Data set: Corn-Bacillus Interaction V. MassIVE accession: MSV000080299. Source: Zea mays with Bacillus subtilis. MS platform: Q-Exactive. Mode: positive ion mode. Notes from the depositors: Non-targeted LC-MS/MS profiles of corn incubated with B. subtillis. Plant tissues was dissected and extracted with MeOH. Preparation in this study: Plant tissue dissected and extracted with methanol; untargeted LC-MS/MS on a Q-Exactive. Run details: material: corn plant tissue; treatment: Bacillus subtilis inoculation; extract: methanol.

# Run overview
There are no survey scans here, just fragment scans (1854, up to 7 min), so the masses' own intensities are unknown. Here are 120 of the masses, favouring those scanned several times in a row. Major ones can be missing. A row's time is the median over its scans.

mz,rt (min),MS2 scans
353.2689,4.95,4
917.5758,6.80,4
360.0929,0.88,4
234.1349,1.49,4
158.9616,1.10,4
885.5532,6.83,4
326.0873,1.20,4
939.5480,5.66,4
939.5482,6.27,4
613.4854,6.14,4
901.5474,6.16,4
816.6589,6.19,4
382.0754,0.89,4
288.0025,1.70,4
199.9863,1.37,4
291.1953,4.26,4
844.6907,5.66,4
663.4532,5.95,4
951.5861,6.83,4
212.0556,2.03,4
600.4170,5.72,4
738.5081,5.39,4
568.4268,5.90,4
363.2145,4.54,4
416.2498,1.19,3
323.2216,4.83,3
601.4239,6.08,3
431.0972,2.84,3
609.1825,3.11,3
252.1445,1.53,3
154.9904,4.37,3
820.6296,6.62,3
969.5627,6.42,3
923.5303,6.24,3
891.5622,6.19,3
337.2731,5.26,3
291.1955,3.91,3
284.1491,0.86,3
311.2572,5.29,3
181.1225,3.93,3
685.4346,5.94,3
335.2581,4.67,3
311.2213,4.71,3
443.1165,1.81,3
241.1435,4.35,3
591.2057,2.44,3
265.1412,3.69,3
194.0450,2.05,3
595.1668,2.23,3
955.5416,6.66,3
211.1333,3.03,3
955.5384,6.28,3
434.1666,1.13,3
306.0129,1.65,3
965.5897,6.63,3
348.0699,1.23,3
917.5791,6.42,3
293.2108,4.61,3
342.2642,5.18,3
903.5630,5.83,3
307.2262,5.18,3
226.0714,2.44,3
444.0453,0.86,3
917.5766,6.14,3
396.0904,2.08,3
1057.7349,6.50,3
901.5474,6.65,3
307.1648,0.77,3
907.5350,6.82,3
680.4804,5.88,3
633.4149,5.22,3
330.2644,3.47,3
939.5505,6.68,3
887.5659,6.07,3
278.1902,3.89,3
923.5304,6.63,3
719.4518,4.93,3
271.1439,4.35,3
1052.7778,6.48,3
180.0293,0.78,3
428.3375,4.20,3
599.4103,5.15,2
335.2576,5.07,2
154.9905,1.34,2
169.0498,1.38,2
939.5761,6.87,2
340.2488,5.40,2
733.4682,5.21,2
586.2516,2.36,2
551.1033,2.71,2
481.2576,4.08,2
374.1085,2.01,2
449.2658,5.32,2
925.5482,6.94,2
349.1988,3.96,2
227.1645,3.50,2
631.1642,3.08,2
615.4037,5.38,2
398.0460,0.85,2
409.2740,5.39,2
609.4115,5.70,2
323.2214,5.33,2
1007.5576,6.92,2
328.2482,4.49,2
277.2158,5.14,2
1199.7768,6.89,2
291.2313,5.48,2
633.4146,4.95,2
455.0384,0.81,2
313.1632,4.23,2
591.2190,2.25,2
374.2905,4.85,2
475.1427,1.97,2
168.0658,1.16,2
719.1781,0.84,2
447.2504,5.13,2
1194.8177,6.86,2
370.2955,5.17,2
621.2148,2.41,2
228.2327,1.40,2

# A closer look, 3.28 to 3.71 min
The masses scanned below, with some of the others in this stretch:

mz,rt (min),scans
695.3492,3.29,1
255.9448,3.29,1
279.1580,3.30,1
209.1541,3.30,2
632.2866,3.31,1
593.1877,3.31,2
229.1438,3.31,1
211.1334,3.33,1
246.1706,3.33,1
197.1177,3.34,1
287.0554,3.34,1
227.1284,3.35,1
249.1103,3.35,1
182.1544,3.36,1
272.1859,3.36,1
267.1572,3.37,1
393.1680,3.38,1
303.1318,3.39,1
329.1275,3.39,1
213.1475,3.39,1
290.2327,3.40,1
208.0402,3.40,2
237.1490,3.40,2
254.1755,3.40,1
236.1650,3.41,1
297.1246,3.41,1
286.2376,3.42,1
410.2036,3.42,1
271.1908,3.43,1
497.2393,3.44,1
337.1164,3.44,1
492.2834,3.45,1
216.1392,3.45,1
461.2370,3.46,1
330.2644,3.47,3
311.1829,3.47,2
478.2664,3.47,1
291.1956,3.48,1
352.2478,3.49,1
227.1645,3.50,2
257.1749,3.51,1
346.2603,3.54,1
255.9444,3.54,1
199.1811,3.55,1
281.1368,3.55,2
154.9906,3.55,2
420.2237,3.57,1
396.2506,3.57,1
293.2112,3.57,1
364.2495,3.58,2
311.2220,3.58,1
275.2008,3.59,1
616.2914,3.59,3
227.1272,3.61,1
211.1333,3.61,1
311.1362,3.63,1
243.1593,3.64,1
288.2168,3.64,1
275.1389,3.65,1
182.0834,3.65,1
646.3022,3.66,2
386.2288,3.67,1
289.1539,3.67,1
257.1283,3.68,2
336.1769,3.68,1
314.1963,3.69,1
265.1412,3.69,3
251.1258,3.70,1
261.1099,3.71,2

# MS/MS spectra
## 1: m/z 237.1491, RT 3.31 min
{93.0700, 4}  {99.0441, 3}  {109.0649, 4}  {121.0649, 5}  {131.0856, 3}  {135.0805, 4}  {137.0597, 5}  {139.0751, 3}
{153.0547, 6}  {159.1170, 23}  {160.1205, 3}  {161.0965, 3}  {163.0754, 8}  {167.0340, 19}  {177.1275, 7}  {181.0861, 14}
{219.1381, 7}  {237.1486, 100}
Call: Ion C14H21O3+, likely [M+H]+ of C14H20O3; structure open.
Fragment ions: 237.1486 = precursor | 219.1381 = C14H19O2+ (H2O lost) | 181.0861 = C10H13O3+ (C4H8 lost) | 177.1275 = C12H17O+ (C2H4O2 lost) | 163.0754 = C10H11O2+ (C4H10O lost) | 161.0965 = C11H13O+ (C3H8O2 lost) | 159.1170 = C12H15+ (C2H6O3 lost) | 153.0547 = C8H9O3+ (C6H12 lost) | 139.0751 = C8H11O2+ (C6H10O lost) | 137.0597 = C8H9O2+ (C6H12O lost) | 135.0805 = C9H11O+ (C5H10O2 lost) | 131.0856 = C10H11+ (C4H10O3 lost) | 121.0649 = C8H9O+ (C6H12O2 lost) | 109.0649 = C7H9O+ (C7H12O2 lost) | 99.0441 = C5H7O2+ (C9H14O lost) | 93.0700 = C7H9+ (C7H12O3 lost)

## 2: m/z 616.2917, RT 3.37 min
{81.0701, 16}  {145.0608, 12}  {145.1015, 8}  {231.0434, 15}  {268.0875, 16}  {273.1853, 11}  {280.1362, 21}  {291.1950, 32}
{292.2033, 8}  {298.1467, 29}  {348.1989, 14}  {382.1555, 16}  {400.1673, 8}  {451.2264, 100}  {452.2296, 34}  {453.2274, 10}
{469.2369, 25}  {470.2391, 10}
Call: Tentative composition C28H46N3O10S+. Another ion of the same compound would help confirm this.
Fragment ions: 469.2369 = C23H37N2O6S+ (C5H9NO4 lost) | 348.1989 = C20H30NO2S+ | 298.1467 = C15H24NO3S+ | 291.1950 = C18H27O3+ | 280.1362 = C15H22NO2S+ | 273.1853 = C18H25O2+ | 268.0875 = C18H10N3+ | 145.1015 = C11H13+ | 145.0608 = C5H9N2O3+ | 81.0701 = C6H9+

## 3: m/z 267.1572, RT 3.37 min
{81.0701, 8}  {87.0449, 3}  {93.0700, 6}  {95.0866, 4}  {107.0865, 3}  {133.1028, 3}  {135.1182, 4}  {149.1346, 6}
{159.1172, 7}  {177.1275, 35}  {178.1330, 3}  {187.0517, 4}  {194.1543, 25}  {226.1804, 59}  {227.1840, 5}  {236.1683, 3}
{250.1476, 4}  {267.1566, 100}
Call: Tentative composition C13H24NaO4+.

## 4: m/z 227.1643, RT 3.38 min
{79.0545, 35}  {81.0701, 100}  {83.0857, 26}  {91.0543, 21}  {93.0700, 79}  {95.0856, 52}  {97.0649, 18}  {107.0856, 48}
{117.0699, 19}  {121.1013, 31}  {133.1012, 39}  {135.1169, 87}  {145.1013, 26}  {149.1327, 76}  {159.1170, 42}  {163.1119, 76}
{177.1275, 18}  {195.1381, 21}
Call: The ion is C13H23O3+.
Fragment ions: 195.1381 = C12H19O2+ (CH4O lost) | 177.1275 = C12H17O+ | 163.1119 = C11H15O+ | 159.1170 = C12H15+ | 149.1327 = C11H17+ (C2H6O3 lost) | 145.1013 = C11H13+ | 135.1169 = C10H15+ (C3H8O3 lost) | 133.1012 = C10H13+ | 121.1013 = C9H13+ (C4H10O3 lost) | 117.0699 = C9H9+ | 107.0856 = C8H11+ (C5H12O3 lost) | 97.0649 = C6H9O+ (C7H14O2 lost) | 95.0856 = C7H11+ (C6H12O3 lost) | 93.0700 = C7H9+ (C6H14O3 lost) | 91.0543 = C7H7+ | 83.0857 = C6H11+ (C7H12O3 lost) | 81.0701 = C6H9+ (C7H14O3 lost) | 79.0545 = C6H7+ (C7H16O3 lost)

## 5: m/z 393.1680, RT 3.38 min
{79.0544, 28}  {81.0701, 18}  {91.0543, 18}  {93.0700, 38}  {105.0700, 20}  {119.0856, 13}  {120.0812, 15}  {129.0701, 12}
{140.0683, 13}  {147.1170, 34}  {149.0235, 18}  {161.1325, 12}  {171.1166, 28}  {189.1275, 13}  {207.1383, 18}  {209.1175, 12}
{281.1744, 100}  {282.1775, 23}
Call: By mass alone: 171.1166 C13H15+, 161.1325 C12H17+, 147.1170 C11H15+, 129.0701 C10H9+, 120.0812 C8H10N+, 119.0856 C9H11+, 105.0700 C8H9+, 93.0700 C7H9+, 91.0543 C7H7+, 81.0701 C6H9+, 79.0544 C6H7+.

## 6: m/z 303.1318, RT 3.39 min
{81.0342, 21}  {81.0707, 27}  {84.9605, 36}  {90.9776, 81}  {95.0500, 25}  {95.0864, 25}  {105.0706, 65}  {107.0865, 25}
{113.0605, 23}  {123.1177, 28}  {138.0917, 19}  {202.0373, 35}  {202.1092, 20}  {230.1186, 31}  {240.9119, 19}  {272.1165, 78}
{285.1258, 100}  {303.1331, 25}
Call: The ion is C14H20N2NaO4+. Another ion of the same compound would help confirm this.

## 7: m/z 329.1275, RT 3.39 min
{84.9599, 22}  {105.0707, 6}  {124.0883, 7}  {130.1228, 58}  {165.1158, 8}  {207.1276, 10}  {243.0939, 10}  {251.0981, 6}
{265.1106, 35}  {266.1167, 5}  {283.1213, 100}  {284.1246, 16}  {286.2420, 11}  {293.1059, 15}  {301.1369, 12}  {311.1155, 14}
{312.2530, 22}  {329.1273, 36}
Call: Neutral losses: H2O to 311.1155, 2 H2O to 293.1059, CH2O2 to 283.1213, CH2O2 + H2O to 265.1106. By mass alone: 105.0707 C8H9+. Candidate ion formulas, none certain: C13H21N4O4S+, score 0.09.

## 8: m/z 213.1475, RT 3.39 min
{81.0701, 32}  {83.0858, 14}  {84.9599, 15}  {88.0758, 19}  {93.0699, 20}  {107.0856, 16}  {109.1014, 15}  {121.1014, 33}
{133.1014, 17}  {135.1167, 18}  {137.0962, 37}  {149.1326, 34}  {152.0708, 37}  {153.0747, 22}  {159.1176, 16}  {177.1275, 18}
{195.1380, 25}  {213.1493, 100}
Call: Ion C12H21O3+, likely [M+H]+ of C12H20O3; structure open. A better scan would help confirm this.
Fragment ions: 213.1493 = precursor | 195.1380 = C12H19O2+ (H2O lost) | 177.1275 = C12H17O+ (2 H2O lost) | 159.1176 = C12H15+ (3 H2O lost) | 149.1326 = C11H17+ (CH2O2 + H2O lost) | 137.0962 = C9H13O+ (C3H8O2 lost) | 135.1167 = C10H15+ (C2H6O3 lost) | 133.1014 = C10H13+ | 121.1014 = C9H13+ (C3H8O3 lost) | 109.1014 = C8H13+ (C4H8O3 lost) | 107.0856 = C8H11+ (C4H10O3 lost) | 93.0699 = C7H9+ (C5H12O3 lost) | 83.0858 = C6H11+ (C6H10O3 lost) | 81.0701 = C6H9+ (C6H12O3 lost)

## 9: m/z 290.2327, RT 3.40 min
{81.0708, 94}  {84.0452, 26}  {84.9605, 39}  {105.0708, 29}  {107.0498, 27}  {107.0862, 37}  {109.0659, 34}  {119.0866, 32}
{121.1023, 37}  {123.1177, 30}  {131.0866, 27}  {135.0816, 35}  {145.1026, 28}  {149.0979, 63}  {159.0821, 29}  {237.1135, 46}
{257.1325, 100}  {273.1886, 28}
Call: Tentative composition C15H32NO4+.

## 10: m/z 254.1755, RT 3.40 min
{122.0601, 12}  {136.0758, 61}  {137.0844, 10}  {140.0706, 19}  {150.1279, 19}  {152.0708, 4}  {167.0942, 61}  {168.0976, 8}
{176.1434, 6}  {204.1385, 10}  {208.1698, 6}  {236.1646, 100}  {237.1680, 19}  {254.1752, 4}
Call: Ion C14H24NO3+, likely [M+H]+ of C14H23NO3; structure open.
Fragment ions: 254.1752 = precursor | 236.1646 = C14H22NO2+ (H2O lost) | 208.1698 = C13H22NO+ (CH2O2 lost) | 204.1385 = C13H18NO+ | 176.1434 = C12H18N+ (C2H6O3 lost) | 167.0942 = C9H13NO2+• | 152.0708 = C8H10NO2+ (C6H14O lost) | 150.1279 = C10H16N+ (C4H8O3 lost) | 140.0706 = C7H10NO2+ (C7H14O lost) | 136.0758 = C8H10NO+ (C6H14O2 lost) | 122.0601 = C7H8NO+ (C7H16O2 lost)

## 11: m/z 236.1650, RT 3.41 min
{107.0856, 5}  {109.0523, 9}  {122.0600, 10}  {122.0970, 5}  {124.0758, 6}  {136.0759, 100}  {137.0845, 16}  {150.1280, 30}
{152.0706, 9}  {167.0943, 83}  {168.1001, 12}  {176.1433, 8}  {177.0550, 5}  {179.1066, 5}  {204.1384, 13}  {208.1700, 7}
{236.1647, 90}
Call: Appears at about the same time as scan 10, and together they fit one molecule, C14H23NO3, as [M+H]+ there and [M+H-H2O]+ here. The ion is then C14H22NO2+.
Fragment ions: 236.1647 = precursor | 208.1700 = C13H22NO+ (CO lost) | 204.1384 = C13H18NO+ (CH4O lost) | 179.1066 = C11H15O2+ (C3H7N lost) | 176.1433 = C12H18N+ (C2H4O2 lost) | 167.0943 = C9H13NO2+• | 152.0706 = C8H10NO2+ (C6H12 lost) | 150.1280 = C10H16N+ (C4H6O2 lost) | 137.0845 = C8H11NO+• | 136.0759 = C8H10NO+ (C6H12O lost) | 124.0758 = C7H10NO+ (C7H12O lost) | 122.0970 = C8H12N+ (C6H10O2 lost) | 122.0600 = C7H8NO+ (C7H14O lost) | 107.0856 = C8H11+ (C6H11NO2 lost)

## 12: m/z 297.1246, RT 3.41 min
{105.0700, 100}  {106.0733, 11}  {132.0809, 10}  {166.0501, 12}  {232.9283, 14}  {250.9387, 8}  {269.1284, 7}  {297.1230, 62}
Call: Tentative composition C17H17N2O3+.
Structure candidates, most likely first: 5% CCc1cc(=O)oc2nc(CCc3ccccc3)[nH]c(=O)c12 as [M+H]+ | 4% COc1cc2c(cc1O)N=CC1CC3C=CC=CC3N1C2=O as [M+H]+ | 4% O=C(O)C1=CC(=CC=NCCc2ccccc2)CC(C(=O)O)N1 as [M+H-H2O]+ | 87% not listed
Fragment ions: 297.1230 = precursor | 269.1284 = C16H17N2O2+ (CO lost) | 166.0501 = C8H8NO3+ (C9H9N lost) | 132.0809 = C9H10N+ (C8H7NO3 lost) | 105.0700 = C8H9+ (C9H8N2O3 lost)

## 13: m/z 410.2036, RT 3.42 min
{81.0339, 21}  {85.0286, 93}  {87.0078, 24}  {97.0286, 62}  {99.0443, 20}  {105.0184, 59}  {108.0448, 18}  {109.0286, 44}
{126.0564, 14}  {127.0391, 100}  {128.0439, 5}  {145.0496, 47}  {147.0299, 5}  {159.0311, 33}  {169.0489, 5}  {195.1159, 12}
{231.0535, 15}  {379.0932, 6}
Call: The ion is C17H32NO10+.
Fragment ions: 195.1159 = C15H15+ | 169.0489 = C8H9O4+ | 159.0311 = C9H5NO2+• | 147.0299 = C5H7O5+ | 145.0496 = C6H9O4+ | 127.0391 = C6H7O3+ | 109.0286 = C6H5O2+ | 105.0184 = C3H5O4+ | 99.0443 = C5H7O2+ | 97.0286 = C5H5O2+ | 87.0078 = C3H3O3+ | 85.0286 = C4H5O2+ | 81.0339 = C5H5O+

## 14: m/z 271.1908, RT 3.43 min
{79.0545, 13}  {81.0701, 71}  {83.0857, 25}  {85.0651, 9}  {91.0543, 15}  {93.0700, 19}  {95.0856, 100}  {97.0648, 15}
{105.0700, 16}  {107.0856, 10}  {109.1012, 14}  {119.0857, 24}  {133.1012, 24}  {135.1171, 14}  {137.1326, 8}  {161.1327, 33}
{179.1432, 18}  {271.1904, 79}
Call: The ion is C15H27O4+.
Fragment ions: 271.1904 = precursor | 179.1432 = C12H19O+ (C3H8O3 lost) | 161.1327 = C12H17+ | 137.1326 = C10H17+ (C5H10O4 lost) | 135.1171 = C10H15+ (C5H12O4 lost) | 133.1012 = C10H13+ | 119.0857 = C9H11+ | 109.1012 = C8H13+ (C7H14O4 lost) | 107.0856 = C8H11+ (C7H16O4 lost) | 105.0700 = C8H9+ | 97.0648 = C6H9O+ (C9H18O3 lost) | 95.0856 = C7H11+ (C8H16O4 lost) | 93.0700 = C7H9+ (C8H18O4 lost) | 91.0543 = C7H7+ | 85.0651 = C5H9O+ (C10H18O3 lost) | 83.0857 = C6H11+ (C9H16O4 lost) | 81.0701 = C6H9+ (C9H18O4 lost) | 79.0545 = C6H7+ (C9H20O4 lost)

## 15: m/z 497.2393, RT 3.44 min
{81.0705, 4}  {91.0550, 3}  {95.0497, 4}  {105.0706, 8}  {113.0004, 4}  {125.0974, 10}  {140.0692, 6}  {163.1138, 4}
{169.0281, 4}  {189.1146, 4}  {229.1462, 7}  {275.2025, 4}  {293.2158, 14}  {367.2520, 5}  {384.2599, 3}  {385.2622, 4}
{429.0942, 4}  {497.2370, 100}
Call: By mass alone: 105.0706 C8H9+, 95.0497 C6H7O+, 91.0550 C7H7+, 81.0705 C6H9+.

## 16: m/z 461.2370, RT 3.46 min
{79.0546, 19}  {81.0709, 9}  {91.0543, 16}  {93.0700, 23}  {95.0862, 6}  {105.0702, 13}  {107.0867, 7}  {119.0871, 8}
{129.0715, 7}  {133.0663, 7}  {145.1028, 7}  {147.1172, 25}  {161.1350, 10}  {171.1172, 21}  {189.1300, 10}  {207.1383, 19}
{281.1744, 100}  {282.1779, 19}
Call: Ion C22H37O10+, likely [M+H]+ of C22H36O10; structure open.
Fragment ions: 281.1744 = C16H25O4+ (C6H12O6 lost) | 207.1383 = C13H19O2+ | 171.1172 = C13H15+ | 147.1172 = C11H15+ | 105.0702 = C8H9+ | 95.0862 = C7H11+ | 93.0700 = C7H9+ | 91.0543 = C7H7+ | 81.0709 = C6H9+ | 79.0546 = C6H7+

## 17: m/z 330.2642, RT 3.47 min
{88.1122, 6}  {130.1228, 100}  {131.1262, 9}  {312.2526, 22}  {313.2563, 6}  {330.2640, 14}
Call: The ion is C18H36NO4+.
Fragment ions: 330.2640 = precursor | 312.2526 = C18H34NO3+ (H2O lost) | 130.1228 = C7H16NO+ | 88.1122 = C5H14N+

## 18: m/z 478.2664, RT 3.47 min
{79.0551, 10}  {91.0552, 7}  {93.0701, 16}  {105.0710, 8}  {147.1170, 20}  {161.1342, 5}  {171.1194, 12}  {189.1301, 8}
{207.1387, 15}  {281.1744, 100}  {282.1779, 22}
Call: Elutes with scan 16, and the two masses fit one molecule, C22H36O10, as [M+H]+ there and [M+NH4]+ here. So this ion is probably C22H40NO10+.
Fragment ions: 281.1744 = C16H25O4+ (C6H15NO6 lost) | 207.1387 = C13H19O2+ | 147.1170 = C11H15+ | 93.0701 = C7H9+ | 91.0552 = C7H7+ | 79.0551 = C6H7+

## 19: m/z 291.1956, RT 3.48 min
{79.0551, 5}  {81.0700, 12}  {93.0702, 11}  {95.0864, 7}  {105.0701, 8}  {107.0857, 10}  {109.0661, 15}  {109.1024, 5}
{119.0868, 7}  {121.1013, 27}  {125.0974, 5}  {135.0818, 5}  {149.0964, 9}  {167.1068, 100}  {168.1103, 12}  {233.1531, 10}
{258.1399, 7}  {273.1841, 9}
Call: The ion is C18H27O3+.
Fragment ions: 273.1841 = C18H25O2+ (H2O lost) | 233.1531 = C15H21O2+ (C3H6O lost) | 167.1068 = C10H15O2+ (C8H12O lost) | 149.0964 = C10H13O+ (C8H14O2 lost) | 121.1013 = C9H13+ (C9H14O3 lost) | 107.0857 = C8H11+ (C10H16O3 lost) | 105.0701 = C8H9+ (C10H18O3 lost) | 95.0864 = C7H11+ (C11H16O3 lost) | 93.0702 = C7H9+ (C11H18O3 lost) | 81.0700 = C6H9+ | 79.0551 = C6H7+

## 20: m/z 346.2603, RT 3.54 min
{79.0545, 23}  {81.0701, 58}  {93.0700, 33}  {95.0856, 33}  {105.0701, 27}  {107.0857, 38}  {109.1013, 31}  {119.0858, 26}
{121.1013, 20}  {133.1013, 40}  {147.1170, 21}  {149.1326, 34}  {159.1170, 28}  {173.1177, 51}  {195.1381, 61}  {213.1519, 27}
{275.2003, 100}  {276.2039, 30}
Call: The ion is C18H36NO5+. Likely class: Fatty Acyls.
Fragment ions: 275.2003 = C18H27O2+ | 213.1519 = C15H19N+• | 173.1177 = C9H17O3+ (C9H19NO2 lost) | 159.1170 = C12H15+ | 149.1326 = C11H17+ | 147.1170 = C11H15+ | 133.1013 = C10H13+ | 121.1013 = C9H13+ | 119.0858 = C9H11+ | 109.1013 = C8H13+ | 107.0857 = C8H11+ | 105.0701 = C8H9+ | 95.0856 = C7H11+ | 93.0700 = C7H9+ | 81.0701 = C6H9+ | 79.0545 = C6H7+

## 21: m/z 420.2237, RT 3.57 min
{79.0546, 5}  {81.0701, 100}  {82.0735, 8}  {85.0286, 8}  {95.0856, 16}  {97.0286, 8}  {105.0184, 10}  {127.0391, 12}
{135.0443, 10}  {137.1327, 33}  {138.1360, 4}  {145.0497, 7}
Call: Ion C19H34NO9+, likely [M+NH4]+ of C19H30O9; structure open.
Structure candidates for C19H30O9 [M+NH4]+, most likely first: 44% C=CC(C)(CCC=C(C)C)OC1OC(COC(=O)CC(=O)O)C(O)C(O)C1O | 33% CC(C)=CCCC(C)=CCOC1OC(COC(=O)CC(=O)O)C(O)C(O)C1O | 23% not listed
Fragment ions: 145.0497 = C6H9O4+ | 137.1327 = C10H17+ | 135.0443 = C8H7O2+ | 127.0391 = C6H7O3+ | 105.0184 = C3H5O4+ | 97.0286 = C5H5O2+ | 95.0856 = C7H11+ | 85.0286 = C4H5O2+ | 81.0701 = C6H9+ | 79.0546 = C6H7+

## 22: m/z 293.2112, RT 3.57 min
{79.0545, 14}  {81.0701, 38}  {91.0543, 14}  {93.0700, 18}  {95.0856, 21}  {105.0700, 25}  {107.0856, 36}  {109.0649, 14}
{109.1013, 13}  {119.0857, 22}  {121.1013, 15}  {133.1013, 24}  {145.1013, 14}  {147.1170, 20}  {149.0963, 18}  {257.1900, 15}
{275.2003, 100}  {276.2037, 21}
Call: The ion is C18H29O3+. Likely class: Fatty Acyls.
Fragment ions: 275.2003 = C18H27O2+ (H2O lost) | 257.1900 = C18H25O+ (2 H2O lost) | 149.0963 = C10H13O+ (C8H16O2 lost) | 147.1170 = C11H15+ (C7H14O3 lost) | 145.1013 = C11H13+ (C7H16O3 lost) | 133.1013 = C10H13+ (C8H16O3 lost) | 121.1013 = C9H13+ (C9H16O3 lost) | 119.0857 = C9H11+ (C9H18O3 lost) | 109.1013 = C8H13+ (C10H16O3 lost) | 109.0649 = C7H9O+ (C11H20O2 lost) | 107.0856 = C8H11+ (C10H18O3 lost) | 105.0700 = C8H9+ (C10H20O3 lost) | 95.0856 = C7H11+ (C11H18O3 lost) | 93.0700 = C7H9+ | 91.0543 = C7H7+ | 81.0701 = C6H9+ | 79.0545 = C6H7+

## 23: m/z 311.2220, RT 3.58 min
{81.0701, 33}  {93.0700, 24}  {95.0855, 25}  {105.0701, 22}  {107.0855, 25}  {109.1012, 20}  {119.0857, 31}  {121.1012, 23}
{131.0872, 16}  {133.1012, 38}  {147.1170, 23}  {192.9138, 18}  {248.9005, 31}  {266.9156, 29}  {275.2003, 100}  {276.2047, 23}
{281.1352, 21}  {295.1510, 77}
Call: The ion is C18H31O4+.
Fragment ions: 275.2003 = C18H27O2+ (2 H2O lost) | 147.1170 = C11H15+ (C7H16O4 lost) | 133.1012 = C10H13+ (C8H18O4 lost) | 121.1012 = C9H13+ (C9H18O4 lost) | 119.0857 = C9H11+ (C9H20O4 lost) | 109.1012 = C8H13+ | 107.0855 = C8H11+ | 105.0701 = C8H9+ | 95.0855 = C7H11+ | 93.0700 = C7H9+ | 81.0701 = C6H9+

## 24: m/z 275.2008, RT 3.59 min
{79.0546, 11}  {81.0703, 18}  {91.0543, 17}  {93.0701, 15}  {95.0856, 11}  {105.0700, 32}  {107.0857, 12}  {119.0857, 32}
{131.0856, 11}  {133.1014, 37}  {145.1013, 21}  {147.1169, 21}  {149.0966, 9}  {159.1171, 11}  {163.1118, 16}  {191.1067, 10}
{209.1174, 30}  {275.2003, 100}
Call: The ion is C18H27O2+. Likely class: Fatty Acyls.
Fragment ions: 275.2003 = precursor | 191.1067 = C12H15O2+ (C6H12 lost) | 163.1118 = C11H15O+ (C7H12O lost) | 159.1171 = C12H15+ (C6H12O2 lost) | 149.0966 = C10H13O+ (C8H14O lost) | 147.1169 = C11H15+ (C7H12O2 lost) | 145.1013 = C11H13+ (C7H14O2 lost) | 133.1014 = C10H13+ (C8H14O2 lost) | 131.0856 = C10H11+ (C8H16O2 lost) | 119.0857 = C9H11+ (C9H16O2 lost) | 107.0857 = C8H11+ (C10H16O2 lost) | 105.0700 = C8H9+ (C10H18O2 lost) | 95.0856 = C7H11+ (C11H16O2 lost) | 93.0701 = C7H9+ (C11H18O2 lost) | 91.0543 = C7H7+ (C11H20O2 lost) | 81.0703 = C6H9+ (C12H18O2 lost) | 79.0546 = C6H7+ (C12H20O2 lost)

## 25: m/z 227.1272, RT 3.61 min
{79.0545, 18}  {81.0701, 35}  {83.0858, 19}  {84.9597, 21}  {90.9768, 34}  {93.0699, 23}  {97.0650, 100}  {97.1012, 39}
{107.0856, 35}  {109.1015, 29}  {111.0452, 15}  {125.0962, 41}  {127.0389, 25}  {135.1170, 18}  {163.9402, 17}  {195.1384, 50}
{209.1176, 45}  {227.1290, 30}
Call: Tentative composition C12H19O4+.
Fragment ions: 227.1290 = precursor | 209.1176 = C12H17O3+ (H2O lost) | 135.1170 = C10H15+ (C2H4O4 lost) | 127.0389 = C6H7O3+ (C6H12O lost) | 125.0962 = C8H13O+ (C4H6O3 lost) | 109.1015 = C8H13+ (C4H6O4 lost) | 107.0856 = C8H11+ (C4H8O4 lost) | 97.1012 = C7H13+ (C5H6O4 lost) | 97.0650 = C6H9O+ (C6H10O3 lost) | 93.0699 = C7H9+ (C5H10O4 lost) | 83.0858 = C6H11+ (C6H8O4 lost) | 81.0701 = C6H9+ (C6H10O4 lost) | 79.0545 = C6H7+ (C6H12O4 lost)

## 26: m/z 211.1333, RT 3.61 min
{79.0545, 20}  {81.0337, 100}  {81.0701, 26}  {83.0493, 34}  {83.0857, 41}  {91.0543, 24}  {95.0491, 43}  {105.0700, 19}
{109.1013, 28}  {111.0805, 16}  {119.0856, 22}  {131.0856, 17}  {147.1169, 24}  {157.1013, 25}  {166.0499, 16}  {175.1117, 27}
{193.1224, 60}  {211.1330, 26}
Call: The ion is C12H19O3+.
Fragment ions: 211.1330 = precursor | 193.1224 = C12H17O2+ (H2O lost) | 175.1117 = C12H15O+ (2 H2O lost) | 157.1013 = C12H13+ (3 H2O lost) | 147.1169 = C11H15+ (CH2O2 + H2O lost) | 131.0856 = C10H11+ | 119.0856 = C9H11+ (C3H8O3 lost) | 111.0805 = C7H11O+ (C5H8O2 lost) | 109.1013 = C8H13+ (C4H6O3 lost) | 105.0700 = C8H9+ (C4H10O3 lost) | 95.0491 = C6H7O+ (C6H12O2 lost) | 91.0543 = C7H7+ (C5H12O3 lost) | 83.0857 = C6H11+ (C6H8O3 lost) | 83.0493 = C5H7O+ (C7H12O2 lost) | 81.0701 = C6H9+ (C6H10O3 lost) | 81.0337 = C5H5O+ (C7H14O2 lost) | 79.0545 = C6H7+ (C6H12O3 lost)

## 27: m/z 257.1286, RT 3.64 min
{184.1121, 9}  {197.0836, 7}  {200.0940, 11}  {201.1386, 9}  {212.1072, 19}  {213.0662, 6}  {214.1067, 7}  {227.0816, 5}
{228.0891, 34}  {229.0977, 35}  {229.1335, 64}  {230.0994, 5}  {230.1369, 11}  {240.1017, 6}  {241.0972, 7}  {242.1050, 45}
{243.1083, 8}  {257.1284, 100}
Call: The ion is C15H17N2O2+.
Fragment ions: 257.1284 = precursor | 242.1050 = C14H14N2O2+• | 241.0972 = C14H13N2O2+ (CH4 lost) | 240.1017 = C15H14NO2+ (NH3 lost) | 229.1335 = C14H17N2O+ (CO lost) | 229.0977 = C13H13N2O2+ (C2H4 lost) | 228.0891 = C13H12N2O2+• | 227.0816 = C13H11N2O2+ (C2H6 lost) | 213.0662 = C12H9N2O2+ (C3H8 lost) | 212.1072 = C14H14NO+ (CH3NO lost) | 201.1386 = C13H17N2+ (C2O2 lost) | 200.0940 = C12H12N2O+• | 197.0836 = C13H11NO+• | 184.1121 = C13H14N+ (C2H3NO2 lost)

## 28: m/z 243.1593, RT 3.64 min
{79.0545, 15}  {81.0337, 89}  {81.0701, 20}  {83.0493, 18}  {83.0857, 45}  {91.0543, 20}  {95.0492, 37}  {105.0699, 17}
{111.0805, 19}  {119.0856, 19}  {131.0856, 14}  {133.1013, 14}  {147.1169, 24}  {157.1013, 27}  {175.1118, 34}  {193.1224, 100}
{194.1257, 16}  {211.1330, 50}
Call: Ion C13H23O4+, likely [M+H]+ of C13H22O4; structure open.
Fragment ions: 211.1330 = C12H19O3+ (CH4O lost) | 193.1224 = C12H17O2+ | 175.1118 = C12H15O+ | 157.1013 = C12H13+ | 147.1169 = C11H15+ | 133.1013 = C10H13+ | 131.0856 = C10H11+ | 119.0856 = C9H11+ | 111.0805 = C7H11O+ (C6H12O3 lost) | 105.0699 = C8H9+ | 95.0492 = C6H7O+ (C7H16O3 lost) | 91.0543 = C7H7+ | 83.0857 = C6H11+ (C7H12O4 lost) | 83.0493 = C5H7O+ (C8H16O3 lost) | 81.0701 = C6H9+ (C7H14O4 lost) | 81.0337 = C5H5O+ (C8H18O3 lost) | 79.0545 = C6H7+ (C7H16O4 lost)

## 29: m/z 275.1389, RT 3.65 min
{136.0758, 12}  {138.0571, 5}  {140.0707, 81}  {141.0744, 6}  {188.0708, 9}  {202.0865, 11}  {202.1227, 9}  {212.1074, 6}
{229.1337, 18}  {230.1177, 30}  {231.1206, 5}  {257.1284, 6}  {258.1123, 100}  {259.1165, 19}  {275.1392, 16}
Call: The ion is C15H19N2O3+.
Fragment ions: 275.1392 = precursor | 258.1123 = C15H16NO3+ (NH3 lost) | 257.1284 = C15H17N2O2+ (H2O lost) | 230.1177 = C14H16NO2+ (CH3NO lost) | 229.1337 = C14H17N2O+ (CH2O2 lost) | 212.1074 = C14H14NO+ (CH5NO2 lost) | 202.1227 = C13H16NO+ (C2H3NO2 lost) | 202.0865 = C12H12NO2+ (C3H7NO lost) | 188.0708 = C11H10NO2+ (C4H9NO lost) | 140.0707 = C7H10NO2+ (C8H9NO lost) | 136.0758 = C8H10NO+ (C7H9NO2 lost)

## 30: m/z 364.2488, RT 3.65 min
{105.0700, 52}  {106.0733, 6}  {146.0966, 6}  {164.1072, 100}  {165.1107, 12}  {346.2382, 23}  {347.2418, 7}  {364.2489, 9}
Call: Tentative composition C21H34NO4+.
Fragment ions: 364.2489 = precursor | 346.2382 = C21H32NO3+ (H2O lost) | 164.1072 = C10H14NO+ | 146.0966 = C10H12N+ | 105.0700 = C8H9+

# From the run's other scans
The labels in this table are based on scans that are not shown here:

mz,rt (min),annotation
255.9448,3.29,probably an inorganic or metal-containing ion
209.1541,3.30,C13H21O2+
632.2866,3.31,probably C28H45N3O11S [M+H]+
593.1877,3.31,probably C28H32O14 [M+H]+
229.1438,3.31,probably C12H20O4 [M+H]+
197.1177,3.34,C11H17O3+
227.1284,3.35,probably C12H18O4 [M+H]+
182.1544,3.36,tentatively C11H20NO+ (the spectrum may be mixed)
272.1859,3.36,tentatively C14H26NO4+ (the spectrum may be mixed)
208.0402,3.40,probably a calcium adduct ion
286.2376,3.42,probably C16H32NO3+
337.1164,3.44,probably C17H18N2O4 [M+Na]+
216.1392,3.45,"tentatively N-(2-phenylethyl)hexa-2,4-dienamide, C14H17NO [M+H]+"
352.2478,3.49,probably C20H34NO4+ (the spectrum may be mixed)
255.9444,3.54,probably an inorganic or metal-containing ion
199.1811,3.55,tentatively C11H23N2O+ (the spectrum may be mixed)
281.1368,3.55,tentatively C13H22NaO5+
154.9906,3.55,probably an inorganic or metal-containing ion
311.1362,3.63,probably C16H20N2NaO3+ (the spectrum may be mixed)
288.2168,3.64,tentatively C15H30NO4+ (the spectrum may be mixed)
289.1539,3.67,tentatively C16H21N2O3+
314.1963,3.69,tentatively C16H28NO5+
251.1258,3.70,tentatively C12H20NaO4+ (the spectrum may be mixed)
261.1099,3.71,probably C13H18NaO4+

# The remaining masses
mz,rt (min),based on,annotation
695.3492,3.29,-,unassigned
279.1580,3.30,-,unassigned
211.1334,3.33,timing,probably [M+H-H2O]+ of the molecule that gives 229.1438 (C12H20O4)
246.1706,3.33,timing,probably [M+NH4]+ of the molecule that gives 229.1438 (C12H20O4)
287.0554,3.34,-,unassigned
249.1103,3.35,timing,probably [M+Na]+ of the molecule that gives 227.1284 (C12H18O4)
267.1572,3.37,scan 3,tentatively C13H24NaO4+
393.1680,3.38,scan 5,unassigned
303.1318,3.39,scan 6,probably C14H20N2NaO4+
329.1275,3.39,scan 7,unassigned
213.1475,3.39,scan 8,probably C12H20O3 [M+H]+
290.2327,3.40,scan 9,tentatively C15H32NO4+
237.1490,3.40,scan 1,probably C14H20O3 [M+H]+
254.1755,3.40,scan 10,probably C14H23NO3 [M+H]+
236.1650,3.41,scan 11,C14H22NO2+
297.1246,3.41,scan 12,tentatively C17H17N2O3+
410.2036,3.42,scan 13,C17H32NO10+
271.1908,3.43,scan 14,C15H27O4+
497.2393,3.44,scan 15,unassigned
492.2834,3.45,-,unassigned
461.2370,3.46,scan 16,probably C22H36O10 [M+H]+
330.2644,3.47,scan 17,C18H36NO4+
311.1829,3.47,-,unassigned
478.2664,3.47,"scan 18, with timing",probably [M+NH4]+ of the molecule that gives 461.2370 (C22H36O10)
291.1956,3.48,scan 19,C18H27O3+
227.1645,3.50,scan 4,C13H23O3+
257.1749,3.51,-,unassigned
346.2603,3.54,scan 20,C18H36NO5+
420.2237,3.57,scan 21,probably C19H30O9 [M+NH4]+
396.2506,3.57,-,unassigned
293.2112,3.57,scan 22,C18H29O3+
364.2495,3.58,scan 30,tentatively C21H34NO4+
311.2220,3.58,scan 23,C18H31O4+
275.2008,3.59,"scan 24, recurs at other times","C18H27O2+ (perhaps background, or a peak's tail)"
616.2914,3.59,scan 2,tentatively C28H46N3O10S+
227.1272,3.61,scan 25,tentatively C12H19O4+
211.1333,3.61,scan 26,C12H19O3+
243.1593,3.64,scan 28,probably C13H22O4 [M+H]+
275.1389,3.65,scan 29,C15H19N2O3+
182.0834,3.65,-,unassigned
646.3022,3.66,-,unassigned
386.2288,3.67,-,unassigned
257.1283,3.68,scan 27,C15H17N2O2+
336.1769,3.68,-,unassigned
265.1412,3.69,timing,probably [M+Na]+ of the molecule that gives 243.1593 (C13H22O4)

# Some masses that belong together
- At 3.31 min, 3 masses probably come from one molecule, C12H20O4: 229.1438 [M+H]+, 246.1706 [M+NH4]+ and 211.1334 [M+H-H2O]+.
- At 3.35 min, 2 masses probably come from one molecule, C12H18O4: 227.1284 [M+H]+ and 249.1103 [M+Na]+.
- At 3.46 min, 2 masses probably come from one molecule, C22H36O10: 461.2370 [M+H]+ and 478.2664 [M+NH4]+.
- At 3.64 min, 2 masses probably come from one molecule, C13H22O4: 243.1593 [M+H]+ and 265.1412 [M+Na]+.